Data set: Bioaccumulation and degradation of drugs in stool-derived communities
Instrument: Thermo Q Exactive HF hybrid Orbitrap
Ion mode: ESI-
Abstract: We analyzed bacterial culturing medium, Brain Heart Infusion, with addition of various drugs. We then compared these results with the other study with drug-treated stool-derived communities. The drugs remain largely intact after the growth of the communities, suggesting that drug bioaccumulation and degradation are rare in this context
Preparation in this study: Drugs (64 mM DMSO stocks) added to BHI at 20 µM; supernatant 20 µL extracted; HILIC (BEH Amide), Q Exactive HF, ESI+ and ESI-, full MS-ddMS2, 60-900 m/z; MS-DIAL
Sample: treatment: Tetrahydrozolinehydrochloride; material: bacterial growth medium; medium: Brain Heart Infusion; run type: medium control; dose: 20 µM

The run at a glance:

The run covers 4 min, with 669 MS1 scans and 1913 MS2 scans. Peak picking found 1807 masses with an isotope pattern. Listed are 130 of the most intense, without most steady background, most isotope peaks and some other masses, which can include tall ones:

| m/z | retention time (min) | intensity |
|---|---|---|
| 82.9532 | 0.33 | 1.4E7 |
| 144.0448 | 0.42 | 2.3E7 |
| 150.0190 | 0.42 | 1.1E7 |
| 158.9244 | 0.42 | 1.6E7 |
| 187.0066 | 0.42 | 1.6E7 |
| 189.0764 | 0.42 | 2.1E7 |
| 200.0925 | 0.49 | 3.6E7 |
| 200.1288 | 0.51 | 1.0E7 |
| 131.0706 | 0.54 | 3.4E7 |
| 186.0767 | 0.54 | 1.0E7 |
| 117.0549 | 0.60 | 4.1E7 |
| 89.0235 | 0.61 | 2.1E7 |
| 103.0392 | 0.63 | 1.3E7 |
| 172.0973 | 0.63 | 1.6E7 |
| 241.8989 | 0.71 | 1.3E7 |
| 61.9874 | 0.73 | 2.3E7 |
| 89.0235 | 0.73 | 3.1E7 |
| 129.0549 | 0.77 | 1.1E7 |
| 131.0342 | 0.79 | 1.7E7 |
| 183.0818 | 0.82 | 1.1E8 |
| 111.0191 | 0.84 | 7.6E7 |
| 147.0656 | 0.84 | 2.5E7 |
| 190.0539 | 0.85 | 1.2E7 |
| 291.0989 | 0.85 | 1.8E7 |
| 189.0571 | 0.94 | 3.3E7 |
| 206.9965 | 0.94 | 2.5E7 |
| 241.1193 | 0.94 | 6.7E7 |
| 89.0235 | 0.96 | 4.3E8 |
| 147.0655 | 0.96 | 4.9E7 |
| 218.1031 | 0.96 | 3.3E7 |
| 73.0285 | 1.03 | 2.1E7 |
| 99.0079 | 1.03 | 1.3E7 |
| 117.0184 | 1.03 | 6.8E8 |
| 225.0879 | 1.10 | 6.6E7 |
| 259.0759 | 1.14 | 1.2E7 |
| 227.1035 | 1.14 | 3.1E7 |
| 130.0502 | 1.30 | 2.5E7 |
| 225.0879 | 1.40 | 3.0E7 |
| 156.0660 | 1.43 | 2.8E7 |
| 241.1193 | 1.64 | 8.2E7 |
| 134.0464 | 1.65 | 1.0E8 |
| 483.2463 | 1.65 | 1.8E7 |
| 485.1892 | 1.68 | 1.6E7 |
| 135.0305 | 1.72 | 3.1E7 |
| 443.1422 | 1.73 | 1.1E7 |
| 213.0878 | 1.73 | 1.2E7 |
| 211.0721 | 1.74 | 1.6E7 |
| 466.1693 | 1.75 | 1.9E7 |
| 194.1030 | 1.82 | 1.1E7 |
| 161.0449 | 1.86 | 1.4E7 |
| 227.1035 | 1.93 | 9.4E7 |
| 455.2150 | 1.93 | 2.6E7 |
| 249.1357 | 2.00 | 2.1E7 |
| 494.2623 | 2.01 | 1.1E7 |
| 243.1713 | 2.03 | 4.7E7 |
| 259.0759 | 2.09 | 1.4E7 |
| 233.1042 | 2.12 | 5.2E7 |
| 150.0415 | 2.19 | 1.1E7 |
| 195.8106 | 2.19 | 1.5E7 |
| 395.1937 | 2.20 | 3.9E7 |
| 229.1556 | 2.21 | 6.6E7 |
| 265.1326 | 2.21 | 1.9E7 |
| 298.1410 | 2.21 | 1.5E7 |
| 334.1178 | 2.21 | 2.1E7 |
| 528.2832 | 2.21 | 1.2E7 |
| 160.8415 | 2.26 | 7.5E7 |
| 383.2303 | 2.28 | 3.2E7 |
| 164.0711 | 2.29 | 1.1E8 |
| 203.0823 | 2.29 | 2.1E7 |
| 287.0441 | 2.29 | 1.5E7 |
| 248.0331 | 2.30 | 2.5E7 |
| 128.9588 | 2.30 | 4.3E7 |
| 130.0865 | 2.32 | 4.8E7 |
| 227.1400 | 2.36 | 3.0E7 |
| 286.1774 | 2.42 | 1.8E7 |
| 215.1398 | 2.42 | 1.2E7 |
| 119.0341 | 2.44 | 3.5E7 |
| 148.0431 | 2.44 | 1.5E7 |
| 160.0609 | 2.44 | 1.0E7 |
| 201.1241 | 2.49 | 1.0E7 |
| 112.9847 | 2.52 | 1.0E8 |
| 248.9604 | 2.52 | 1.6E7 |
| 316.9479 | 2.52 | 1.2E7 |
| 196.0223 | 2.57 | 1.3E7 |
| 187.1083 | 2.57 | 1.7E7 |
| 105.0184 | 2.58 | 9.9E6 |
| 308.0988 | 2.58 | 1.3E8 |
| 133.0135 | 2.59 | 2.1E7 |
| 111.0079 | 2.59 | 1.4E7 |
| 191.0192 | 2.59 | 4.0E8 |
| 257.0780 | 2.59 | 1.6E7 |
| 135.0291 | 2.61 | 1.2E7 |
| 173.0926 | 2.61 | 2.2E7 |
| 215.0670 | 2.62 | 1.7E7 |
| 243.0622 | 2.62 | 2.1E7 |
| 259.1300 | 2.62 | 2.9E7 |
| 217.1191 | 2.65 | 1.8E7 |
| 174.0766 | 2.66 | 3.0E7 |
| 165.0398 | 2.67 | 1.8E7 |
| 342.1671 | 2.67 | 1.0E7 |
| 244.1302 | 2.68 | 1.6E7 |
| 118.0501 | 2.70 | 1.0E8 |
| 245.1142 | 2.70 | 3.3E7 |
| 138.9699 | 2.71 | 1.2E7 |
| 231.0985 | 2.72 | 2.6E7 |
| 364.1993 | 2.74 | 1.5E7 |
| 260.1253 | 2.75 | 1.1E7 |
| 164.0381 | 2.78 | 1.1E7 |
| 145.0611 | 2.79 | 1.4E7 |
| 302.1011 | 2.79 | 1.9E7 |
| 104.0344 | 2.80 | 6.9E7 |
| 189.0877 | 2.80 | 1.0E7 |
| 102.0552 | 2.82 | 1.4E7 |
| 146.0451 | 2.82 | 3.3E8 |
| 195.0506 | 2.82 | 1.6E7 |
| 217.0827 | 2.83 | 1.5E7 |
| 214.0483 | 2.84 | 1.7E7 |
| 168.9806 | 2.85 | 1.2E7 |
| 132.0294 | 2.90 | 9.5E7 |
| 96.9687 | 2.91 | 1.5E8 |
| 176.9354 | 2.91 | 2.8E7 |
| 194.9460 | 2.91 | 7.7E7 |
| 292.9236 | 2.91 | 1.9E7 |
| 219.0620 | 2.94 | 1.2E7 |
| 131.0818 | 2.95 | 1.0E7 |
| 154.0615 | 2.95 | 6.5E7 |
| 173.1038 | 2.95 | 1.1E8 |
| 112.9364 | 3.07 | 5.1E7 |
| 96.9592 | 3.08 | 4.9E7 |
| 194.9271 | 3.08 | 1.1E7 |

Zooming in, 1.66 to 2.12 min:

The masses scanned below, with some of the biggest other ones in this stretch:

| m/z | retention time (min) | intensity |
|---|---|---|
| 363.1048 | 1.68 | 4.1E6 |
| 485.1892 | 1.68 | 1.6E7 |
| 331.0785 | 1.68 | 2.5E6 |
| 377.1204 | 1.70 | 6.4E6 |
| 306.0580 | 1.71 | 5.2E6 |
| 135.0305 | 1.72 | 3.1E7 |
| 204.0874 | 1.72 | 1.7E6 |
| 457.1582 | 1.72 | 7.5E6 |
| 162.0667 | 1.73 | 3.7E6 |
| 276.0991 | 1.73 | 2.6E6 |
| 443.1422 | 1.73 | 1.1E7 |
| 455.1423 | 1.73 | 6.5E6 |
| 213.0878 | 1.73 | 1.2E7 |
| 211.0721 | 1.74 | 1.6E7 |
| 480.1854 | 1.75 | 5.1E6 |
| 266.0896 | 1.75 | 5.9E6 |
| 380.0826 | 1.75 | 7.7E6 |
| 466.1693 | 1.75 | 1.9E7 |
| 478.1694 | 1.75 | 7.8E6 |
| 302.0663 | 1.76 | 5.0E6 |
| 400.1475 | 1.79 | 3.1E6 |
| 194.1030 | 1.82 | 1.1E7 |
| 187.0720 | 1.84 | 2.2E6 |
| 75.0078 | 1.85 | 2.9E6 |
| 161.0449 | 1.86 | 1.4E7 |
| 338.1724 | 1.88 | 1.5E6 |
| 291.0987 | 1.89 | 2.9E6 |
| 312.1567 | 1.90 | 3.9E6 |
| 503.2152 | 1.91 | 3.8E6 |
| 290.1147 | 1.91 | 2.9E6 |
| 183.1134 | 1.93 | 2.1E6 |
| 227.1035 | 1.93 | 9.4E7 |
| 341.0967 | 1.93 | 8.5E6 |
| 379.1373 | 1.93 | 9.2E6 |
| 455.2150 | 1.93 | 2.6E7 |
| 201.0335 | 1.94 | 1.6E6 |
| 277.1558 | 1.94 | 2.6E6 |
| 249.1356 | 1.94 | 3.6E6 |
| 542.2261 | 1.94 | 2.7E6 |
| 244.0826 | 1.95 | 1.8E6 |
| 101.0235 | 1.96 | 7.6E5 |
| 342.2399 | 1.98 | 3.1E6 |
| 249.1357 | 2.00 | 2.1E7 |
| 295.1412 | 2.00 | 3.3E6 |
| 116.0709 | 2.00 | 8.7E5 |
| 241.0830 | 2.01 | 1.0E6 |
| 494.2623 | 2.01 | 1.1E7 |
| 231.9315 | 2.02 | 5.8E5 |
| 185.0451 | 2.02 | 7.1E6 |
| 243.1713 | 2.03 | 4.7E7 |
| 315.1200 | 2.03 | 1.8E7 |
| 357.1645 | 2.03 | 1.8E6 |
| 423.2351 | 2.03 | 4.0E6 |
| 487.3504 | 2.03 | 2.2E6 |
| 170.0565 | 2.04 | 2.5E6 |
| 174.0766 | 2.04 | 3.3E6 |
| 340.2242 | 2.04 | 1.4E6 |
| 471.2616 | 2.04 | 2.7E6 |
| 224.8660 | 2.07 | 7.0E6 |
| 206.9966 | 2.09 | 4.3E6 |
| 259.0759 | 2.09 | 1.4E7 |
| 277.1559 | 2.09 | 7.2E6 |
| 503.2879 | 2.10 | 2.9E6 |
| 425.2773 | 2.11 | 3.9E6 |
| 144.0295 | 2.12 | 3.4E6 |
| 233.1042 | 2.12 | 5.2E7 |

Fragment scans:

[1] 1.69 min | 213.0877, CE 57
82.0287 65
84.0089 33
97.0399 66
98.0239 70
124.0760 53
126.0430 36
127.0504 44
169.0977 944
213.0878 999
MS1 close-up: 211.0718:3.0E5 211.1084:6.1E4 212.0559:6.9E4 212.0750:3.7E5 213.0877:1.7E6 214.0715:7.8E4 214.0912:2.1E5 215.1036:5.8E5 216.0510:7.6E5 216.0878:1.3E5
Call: The ion is C9H13N2O4-. Confidence 1.00.

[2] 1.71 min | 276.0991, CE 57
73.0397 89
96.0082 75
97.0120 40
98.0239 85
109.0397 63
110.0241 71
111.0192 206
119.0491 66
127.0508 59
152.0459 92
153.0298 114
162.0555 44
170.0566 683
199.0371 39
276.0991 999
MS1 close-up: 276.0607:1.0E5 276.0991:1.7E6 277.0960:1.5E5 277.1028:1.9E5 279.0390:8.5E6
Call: Likely formula C13H15N3O4 ([M-H]-, ion C13H14N3O4-). Confidence 0.92.
Candidates for C13H15N3O4 [M-H]-, with the chance of each:
- 0.18 NC(=O)CC1NC(=O)C(Cc2ccc(O)cc2)NC1=O (in silico)
- 0.03 O=C1CNC(=O)C(Cc2ccc(O)cc2)NC(=O)CN1 (in silico)
- 0.79 something else

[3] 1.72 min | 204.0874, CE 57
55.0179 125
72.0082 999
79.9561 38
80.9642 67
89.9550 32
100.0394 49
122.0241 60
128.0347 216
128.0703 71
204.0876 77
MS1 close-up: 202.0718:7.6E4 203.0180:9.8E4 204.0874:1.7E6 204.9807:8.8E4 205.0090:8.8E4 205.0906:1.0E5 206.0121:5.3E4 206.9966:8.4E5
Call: Likely formula C8H15NO5 ([M-H]-, ion C8H14NO5-). Confidence 0.76. Likely class: Carboxylic acids and derivatives.
Candidates for C8H15NO5 [M-H]-, with the chance of each:
- 0.19 COC(=O)C(C)NC(C(=O)O)C(C)O (in silico)
- 0.06 3-hydroxy-2-(2-methoxypropanoylamino)butanoic acid, COC(C)C(=O)NC(C(=O)O)C(C)O
- 0.03 CC1(C)OCC(C(O)C(N)C(=O)O)O1
- 0.72 something else

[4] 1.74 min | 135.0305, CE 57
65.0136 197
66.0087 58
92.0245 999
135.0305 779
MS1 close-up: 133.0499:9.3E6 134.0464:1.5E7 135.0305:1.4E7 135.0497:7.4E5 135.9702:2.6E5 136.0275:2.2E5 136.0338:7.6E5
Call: The ion is C5H3N4O-. Confidence 1.00. Likely class: Imidazopyrimidines.

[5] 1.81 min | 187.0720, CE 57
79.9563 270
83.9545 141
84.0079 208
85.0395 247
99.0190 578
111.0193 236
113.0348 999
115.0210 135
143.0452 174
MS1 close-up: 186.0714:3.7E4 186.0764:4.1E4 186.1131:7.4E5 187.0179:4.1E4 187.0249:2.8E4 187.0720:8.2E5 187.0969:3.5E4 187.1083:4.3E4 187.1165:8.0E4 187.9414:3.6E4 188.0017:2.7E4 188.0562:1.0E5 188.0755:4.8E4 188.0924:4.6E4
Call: The ion is C7H11N2O4-. Confidence 1.00.

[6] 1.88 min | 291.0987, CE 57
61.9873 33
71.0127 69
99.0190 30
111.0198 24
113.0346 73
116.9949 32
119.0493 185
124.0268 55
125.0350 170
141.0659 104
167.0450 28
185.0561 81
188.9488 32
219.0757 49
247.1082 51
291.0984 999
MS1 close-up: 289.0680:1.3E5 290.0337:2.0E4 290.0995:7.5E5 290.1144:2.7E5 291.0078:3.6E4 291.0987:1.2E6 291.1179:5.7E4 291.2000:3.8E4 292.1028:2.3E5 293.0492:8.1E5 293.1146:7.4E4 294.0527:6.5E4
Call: Fragment formulas: 185.0561 C7H9N2O4-, 141.0659 C6H9N2O2-, 125.0350 C5H5N2O2-, 119.0493 C8H7O-. The ion is C14H15N2O5-. Confidence 1.00.

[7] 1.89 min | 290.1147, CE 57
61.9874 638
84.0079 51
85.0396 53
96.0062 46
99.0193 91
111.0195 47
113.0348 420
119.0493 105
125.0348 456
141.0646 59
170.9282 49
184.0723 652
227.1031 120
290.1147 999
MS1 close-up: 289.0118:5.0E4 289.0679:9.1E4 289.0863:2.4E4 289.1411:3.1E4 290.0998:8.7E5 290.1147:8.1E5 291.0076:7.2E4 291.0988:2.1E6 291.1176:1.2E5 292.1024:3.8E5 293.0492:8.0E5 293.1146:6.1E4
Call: The ion is C14H16N3O4-. Confidence 0.95.

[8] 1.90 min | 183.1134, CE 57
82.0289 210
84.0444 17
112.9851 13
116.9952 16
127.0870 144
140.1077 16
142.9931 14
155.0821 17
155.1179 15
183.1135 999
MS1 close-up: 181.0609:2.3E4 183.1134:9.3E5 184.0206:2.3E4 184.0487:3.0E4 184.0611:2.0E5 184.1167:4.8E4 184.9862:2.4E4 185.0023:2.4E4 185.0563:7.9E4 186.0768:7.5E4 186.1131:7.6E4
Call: Fragment formulas: 155.0821 C7H11N2O2-, 127.0870 C6H11N2O-, 84.0444 C4H6NO-, 82.0289 C4H4NO-. The ion is C9H15N2O2-. Confidence 1.00. Likely class: Carboxylic acids and derivatives. Possibly formed in the source.

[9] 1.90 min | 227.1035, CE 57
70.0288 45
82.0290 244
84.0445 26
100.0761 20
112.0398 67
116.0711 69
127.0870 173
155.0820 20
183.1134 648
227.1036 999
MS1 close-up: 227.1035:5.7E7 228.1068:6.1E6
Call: The ion is C10H15N2O4-. Confidence 1.00.

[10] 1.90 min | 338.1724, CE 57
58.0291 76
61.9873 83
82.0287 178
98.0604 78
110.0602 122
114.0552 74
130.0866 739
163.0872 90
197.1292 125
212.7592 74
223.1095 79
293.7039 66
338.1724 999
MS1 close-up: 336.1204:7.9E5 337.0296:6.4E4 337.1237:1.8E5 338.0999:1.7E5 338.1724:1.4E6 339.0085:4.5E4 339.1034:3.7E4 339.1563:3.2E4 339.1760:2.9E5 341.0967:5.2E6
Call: The ion is C16H24N3O5-. Confidence 0.94.

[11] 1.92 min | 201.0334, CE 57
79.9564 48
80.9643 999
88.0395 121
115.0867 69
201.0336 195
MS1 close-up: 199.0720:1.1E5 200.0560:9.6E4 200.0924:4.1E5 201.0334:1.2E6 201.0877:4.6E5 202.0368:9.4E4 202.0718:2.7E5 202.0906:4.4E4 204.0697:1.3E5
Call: Likely formula C7H10N2O3S ([M-H]-, ion C7H9N2O3S-). Confidence 0.99.
Candidates for C7H10N2O3S [M-H]-, with the chance of each:
- 0.14 (4-aminoanilino)methanesulfonic acid, Nc1ccc(NCS(=O)(=O)O)cc1
- 0.07 (2,5-diaminophenyl)methanesulfonic acid, Nc1ccc(N)c(CS(=O)(=O)O)c1
- 0.79 something else

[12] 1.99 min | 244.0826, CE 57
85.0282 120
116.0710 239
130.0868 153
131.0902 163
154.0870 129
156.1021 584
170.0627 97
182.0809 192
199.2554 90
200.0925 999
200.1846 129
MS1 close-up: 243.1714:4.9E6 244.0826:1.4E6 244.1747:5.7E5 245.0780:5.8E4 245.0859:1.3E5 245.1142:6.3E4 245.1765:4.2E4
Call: The ion is C10H14NO6-. Confidence 0.99.

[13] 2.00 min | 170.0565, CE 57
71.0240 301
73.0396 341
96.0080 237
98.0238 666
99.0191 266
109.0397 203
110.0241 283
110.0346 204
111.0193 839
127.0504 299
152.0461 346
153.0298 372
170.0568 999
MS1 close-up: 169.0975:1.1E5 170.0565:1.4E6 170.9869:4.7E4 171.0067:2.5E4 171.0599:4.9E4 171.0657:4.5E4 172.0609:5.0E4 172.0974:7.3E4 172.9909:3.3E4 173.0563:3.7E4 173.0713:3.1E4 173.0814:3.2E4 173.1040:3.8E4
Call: The ion is C6H8N3O3-. Confidence 1.00.

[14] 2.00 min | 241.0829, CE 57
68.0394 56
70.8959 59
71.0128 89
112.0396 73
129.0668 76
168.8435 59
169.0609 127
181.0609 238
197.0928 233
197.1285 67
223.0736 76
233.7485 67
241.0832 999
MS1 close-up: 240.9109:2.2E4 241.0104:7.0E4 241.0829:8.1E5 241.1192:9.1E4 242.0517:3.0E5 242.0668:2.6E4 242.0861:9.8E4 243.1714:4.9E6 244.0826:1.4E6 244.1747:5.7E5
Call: The ion is C10H13N2O5-. Confidence 1.00.

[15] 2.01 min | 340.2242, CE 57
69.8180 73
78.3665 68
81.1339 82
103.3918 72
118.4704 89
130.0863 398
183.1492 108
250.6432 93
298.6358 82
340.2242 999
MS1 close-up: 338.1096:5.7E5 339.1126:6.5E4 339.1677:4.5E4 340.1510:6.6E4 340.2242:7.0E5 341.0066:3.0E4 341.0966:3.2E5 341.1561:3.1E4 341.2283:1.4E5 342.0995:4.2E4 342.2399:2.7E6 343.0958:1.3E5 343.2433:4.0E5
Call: Tentatively diprotin A, CCC(C)C(N)C(=O)N1CCCC1C(=O)NC(C(=O)O)C(C)CC or a related isomer (C17H31N3O4, [M-H]-).

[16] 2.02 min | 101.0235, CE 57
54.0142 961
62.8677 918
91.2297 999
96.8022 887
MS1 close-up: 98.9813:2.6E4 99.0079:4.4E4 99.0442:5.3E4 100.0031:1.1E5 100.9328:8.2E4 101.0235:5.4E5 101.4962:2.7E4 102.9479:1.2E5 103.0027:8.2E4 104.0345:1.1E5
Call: Tentative composition C4H5O3-. A better scan would help confirm this. Some main peaks are unassigned, so the spectrum may be mixed.

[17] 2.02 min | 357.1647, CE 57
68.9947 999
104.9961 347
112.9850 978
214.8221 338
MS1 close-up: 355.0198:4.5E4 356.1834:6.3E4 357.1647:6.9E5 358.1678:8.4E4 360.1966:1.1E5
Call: The ion is C14H24F3N2O5-. Another ion of the same compound would help confirm this. Confidence 0.98.

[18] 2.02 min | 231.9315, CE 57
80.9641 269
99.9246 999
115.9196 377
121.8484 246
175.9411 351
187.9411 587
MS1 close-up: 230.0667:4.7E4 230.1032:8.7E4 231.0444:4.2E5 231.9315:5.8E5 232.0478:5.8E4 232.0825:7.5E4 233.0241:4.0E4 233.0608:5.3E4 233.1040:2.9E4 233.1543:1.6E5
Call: Likely inorganic or metal-containing ion. Confidence 0.80.

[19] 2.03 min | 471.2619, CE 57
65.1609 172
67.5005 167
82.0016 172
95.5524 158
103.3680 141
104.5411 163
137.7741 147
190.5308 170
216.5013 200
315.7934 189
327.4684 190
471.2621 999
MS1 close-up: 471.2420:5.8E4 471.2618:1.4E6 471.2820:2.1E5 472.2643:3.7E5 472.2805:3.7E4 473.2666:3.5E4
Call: Tentative composition C25H35N4O5-. Another ion of the same compound would help confirm this. Some main peaks are unassigned, so the spectrum may be mixed.

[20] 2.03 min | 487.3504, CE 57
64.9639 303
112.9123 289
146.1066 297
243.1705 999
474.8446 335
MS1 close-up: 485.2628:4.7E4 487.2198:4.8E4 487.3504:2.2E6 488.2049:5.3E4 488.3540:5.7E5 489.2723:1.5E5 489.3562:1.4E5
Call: The ion is C24H47N4O6-. Confidence 0.98. Likely class: Carboxylic acids and derivatives. Another ion of the same compound would help confirm this.

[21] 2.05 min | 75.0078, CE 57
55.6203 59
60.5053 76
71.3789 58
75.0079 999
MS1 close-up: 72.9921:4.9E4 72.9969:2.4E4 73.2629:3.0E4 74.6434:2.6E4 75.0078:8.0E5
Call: The ion is C2H3O3-. A better scan would help confirm this.

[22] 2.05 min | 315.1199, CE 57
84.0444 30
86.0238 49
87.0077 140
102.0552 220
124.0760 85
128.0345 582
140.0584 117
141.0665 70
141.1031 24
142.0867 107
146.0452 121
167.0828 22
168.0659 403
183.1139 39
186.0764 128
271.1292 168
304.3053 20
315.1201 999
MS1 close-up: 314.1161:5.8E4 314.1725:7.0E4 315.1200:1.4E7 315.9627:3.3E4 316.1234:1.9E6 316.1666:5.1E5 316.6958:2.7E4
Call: The ion is C13H19N2O7-. Confidence 1.00.

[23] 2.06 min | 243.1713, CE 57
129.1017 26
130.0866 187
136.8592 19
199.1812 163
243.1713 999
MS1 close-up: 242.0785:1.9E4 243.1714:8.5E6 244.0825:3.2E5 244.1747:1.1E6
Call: Mass differences fit CO2 to 199.1812. Assigned product ions: 199.1812 C11H23N2O-, 130.0866 C6H12NO2-, 129.1017 C6H13N2O-. Likely formula C12H24N2O3 ([M-H]-, ion C12H23N2O3-). Confidence 1.00.

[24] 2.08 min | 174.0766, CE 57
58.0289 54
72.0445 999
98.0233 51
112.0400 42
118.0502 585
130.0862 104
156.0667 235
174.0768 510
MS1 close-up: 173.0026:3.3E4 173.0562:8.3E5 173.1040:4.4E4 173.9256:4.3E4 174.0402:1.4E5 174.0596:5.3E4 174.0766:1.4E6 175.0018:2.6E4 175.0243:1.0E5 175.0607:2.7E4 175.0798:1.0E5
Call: The ion is C7H12NO4-. Confidence 1.00.

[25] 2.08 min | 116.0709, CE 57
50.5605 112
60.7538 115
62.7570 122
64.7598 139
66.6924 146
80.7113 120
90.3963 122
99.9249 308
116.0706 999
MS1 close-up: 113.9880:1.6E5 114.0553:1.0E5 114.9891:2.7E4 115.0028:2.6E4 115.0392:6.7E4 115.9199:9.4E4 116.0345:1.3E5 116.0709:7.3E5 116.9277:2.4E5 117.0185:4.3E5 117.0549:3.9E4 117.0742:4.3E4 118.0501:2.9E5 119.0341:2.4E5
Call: The ion is C5H10NO2-. A better scan would help confirm this.

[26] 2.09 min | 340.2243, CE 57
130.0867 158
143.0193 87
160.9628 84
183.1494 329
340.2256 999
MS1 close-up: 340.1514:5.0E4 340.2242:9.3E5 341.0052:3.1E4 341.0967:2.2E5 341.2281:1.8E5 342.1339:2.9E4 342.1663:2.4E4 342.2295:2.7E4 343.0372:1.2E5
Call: Peaks explained: 183.1494 C10H19N2O-, 130.0867 C6H12NO2-. Tentatively diprotin A, CCC(C)C(N)C(=O)N1CCCC1C(=O)NC(C(=O)O)C(C)CC or a related isomer (C17H31N3O4, [M-H]-). Confidence 0.51.

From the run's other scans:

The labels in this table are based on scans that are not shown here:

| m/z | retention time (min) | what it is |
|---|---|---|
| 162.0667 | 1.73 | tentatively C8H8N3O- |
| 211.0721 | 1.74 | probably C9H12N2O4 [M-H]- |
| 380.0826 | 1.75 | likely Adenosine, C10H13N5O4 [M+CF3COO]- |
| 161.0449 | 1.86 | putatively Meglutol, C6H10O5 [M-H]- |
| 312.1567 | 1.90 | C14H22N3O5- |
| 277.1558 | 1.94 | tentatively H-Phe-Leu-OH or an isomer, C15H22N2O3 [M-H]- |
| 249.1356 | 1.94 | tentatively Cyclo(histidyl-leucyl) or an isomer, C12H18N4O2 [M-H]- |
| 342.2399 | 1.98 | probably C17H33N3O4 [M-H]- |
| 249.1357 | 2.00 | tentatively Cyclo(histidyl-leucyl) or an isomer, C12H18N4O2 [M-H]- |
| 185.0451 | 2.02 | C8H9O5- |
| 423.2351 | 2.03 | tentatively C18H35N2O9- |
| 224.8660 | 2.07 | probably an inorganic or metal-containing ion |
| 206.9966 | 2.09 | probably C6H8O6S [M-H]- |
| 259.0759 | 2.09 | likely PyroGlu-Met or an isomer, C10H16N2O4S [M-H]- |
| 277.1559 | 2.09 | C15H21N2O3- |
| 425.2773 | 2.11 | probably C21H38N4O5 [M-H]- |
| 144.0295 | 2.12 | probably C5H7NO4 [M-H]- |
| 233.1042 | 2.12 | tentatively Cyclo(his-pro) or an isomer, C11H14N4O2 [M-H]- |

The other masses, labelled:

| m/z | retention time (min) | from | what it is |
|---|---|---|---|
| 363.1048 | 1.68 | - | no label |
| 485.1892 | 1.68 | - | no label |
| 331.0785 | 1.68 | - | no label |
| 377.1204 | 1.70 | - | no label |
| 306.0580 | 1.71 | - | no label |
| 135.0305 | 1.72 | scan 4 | C5H3N4O- |
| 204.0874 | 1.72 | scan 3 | probably C8H15NO5 [M-H]- |
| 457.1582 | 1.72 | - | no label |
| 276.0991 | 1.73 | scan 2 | probably C13H15N3O4 [M-H]- |
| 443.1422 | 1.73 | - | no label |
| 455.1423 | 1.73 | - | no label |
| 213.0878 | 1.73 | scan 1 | C9H13N2O4- |
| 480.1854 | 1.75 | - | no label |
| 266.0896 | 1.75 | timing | probably [M-H]- of the molecule that gives 380.0826 (likely Adenosine) |
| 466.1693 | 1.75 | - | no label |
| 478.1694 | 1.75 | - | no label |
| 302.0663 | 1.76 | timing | probably [M+Cl]- of the molecule that gives 380.0826 (likely Adenosine) |
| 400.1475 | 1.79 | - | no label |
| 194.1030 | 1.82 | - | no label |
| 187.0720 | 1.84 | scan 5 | C7H11N2O4- |
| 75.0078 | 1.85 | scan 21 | probably C2H3O3- |
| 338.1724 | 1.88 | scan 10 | C16H24N3O5- |
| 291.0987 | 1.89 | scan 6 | C14H15N2O5- |
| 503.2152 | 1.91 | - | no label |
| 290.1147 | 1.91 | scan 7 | C14H16N3O4- |
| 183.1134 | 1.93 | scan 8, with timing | C9H15N2O2-, probably an in-source fragment of the molecule that gives 227.1035 (C10H16N2O4) |
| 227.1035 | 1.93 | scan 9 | C10H15N2O4-, which with 341.0967, 455.2150 and 183.1134 fits [M-H]- of C10H16N2O4 |
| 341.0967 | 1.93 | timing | probably [M+CF3COO]- of the molecule that gives 227.1035 (C10H16N2O4) |
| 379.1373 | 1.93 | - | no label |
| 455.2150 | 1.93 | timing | probably [2M-H]- of the molecule that gives 227.1035 (C10H16N2O4) |
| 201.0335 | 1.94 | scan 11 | probably C7H10N2O3S [M-H]- |
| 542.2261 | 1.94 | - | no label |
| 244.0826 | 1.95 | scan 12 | C10H14NO6- |
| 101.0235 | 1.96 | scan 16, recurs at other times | tentatively C4H5O3- (the spectrum may be mixed) (perhaps background, or a peak's tail) |
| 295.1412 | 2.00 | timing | probably [M+HCOO]- of the molecule that gives 249.1357 (tentatively Cyclo(histidyl-leucyl) or an isomer) |
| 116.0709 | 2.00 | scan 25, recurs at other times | probably C5H10NO2- (perhaps background, or a peak's tail) |
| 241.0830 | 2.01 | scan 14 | C10H13N2O5- |
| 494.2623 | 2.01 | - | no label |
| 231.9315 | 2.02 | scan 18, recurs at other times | probably an inorganic or metal-containing ion (perhaps background, or a peak's tail) |
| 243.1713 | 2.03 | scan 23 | probably C12H24N2O3 [M-H]- |
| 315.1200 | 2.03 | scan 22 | C13H19N2O7- |
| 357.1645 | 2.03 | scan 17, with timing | probably [M+CF3COO]- of the molecule that gives 243.1713 (C12H24N2O3) |
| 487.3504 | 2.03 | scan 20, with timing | probably [2M-H]- of the molecule that gives 243.1713 (C12H24N2O3) |
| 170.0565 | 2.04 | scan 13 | C6H8N3O3- |
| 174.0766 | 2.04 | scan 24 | C7H12NO4- |
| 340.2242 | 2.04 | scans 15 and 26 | tentatively diprotin A or an isomer, C17H31N3O4 [M-H]- |
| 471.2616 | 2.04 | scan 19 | tentatively C25H35N4O5- (the spectrum may be mixed) |
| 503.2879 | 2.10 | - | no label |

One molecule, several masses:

- At 1.75 min, 3 masses probably come from one molecule, likely Adenosine (C10H13N5O4): 380.0826 [M+CF3COO]-, 266.0896 [M-H]- and 302.0663 [M+Cl]-.
- At 1.93 min, 4 masses probably come from one molecule, C10H16N2O4: 227.1035 [M-H]-, 341.0967 [M+CF3COO]-, 455.2150 [2M-H]- and 183.1134 fragment.
- At 2.00 min, 2 masses probably come from one molecule, tentatively Cyclo(histidyl-leucyl) or an isomer (C12H18N4O2): 249.1357 [M-H]- and 295.1412 [M+HCOO]-.
- At 2.03 min, 3 masses probably come from one molecule, C12H24N2O3: 243.1713 [M-H]-, 357.1645 [M+CF3COO]- and 487.3504 [2M-H]-.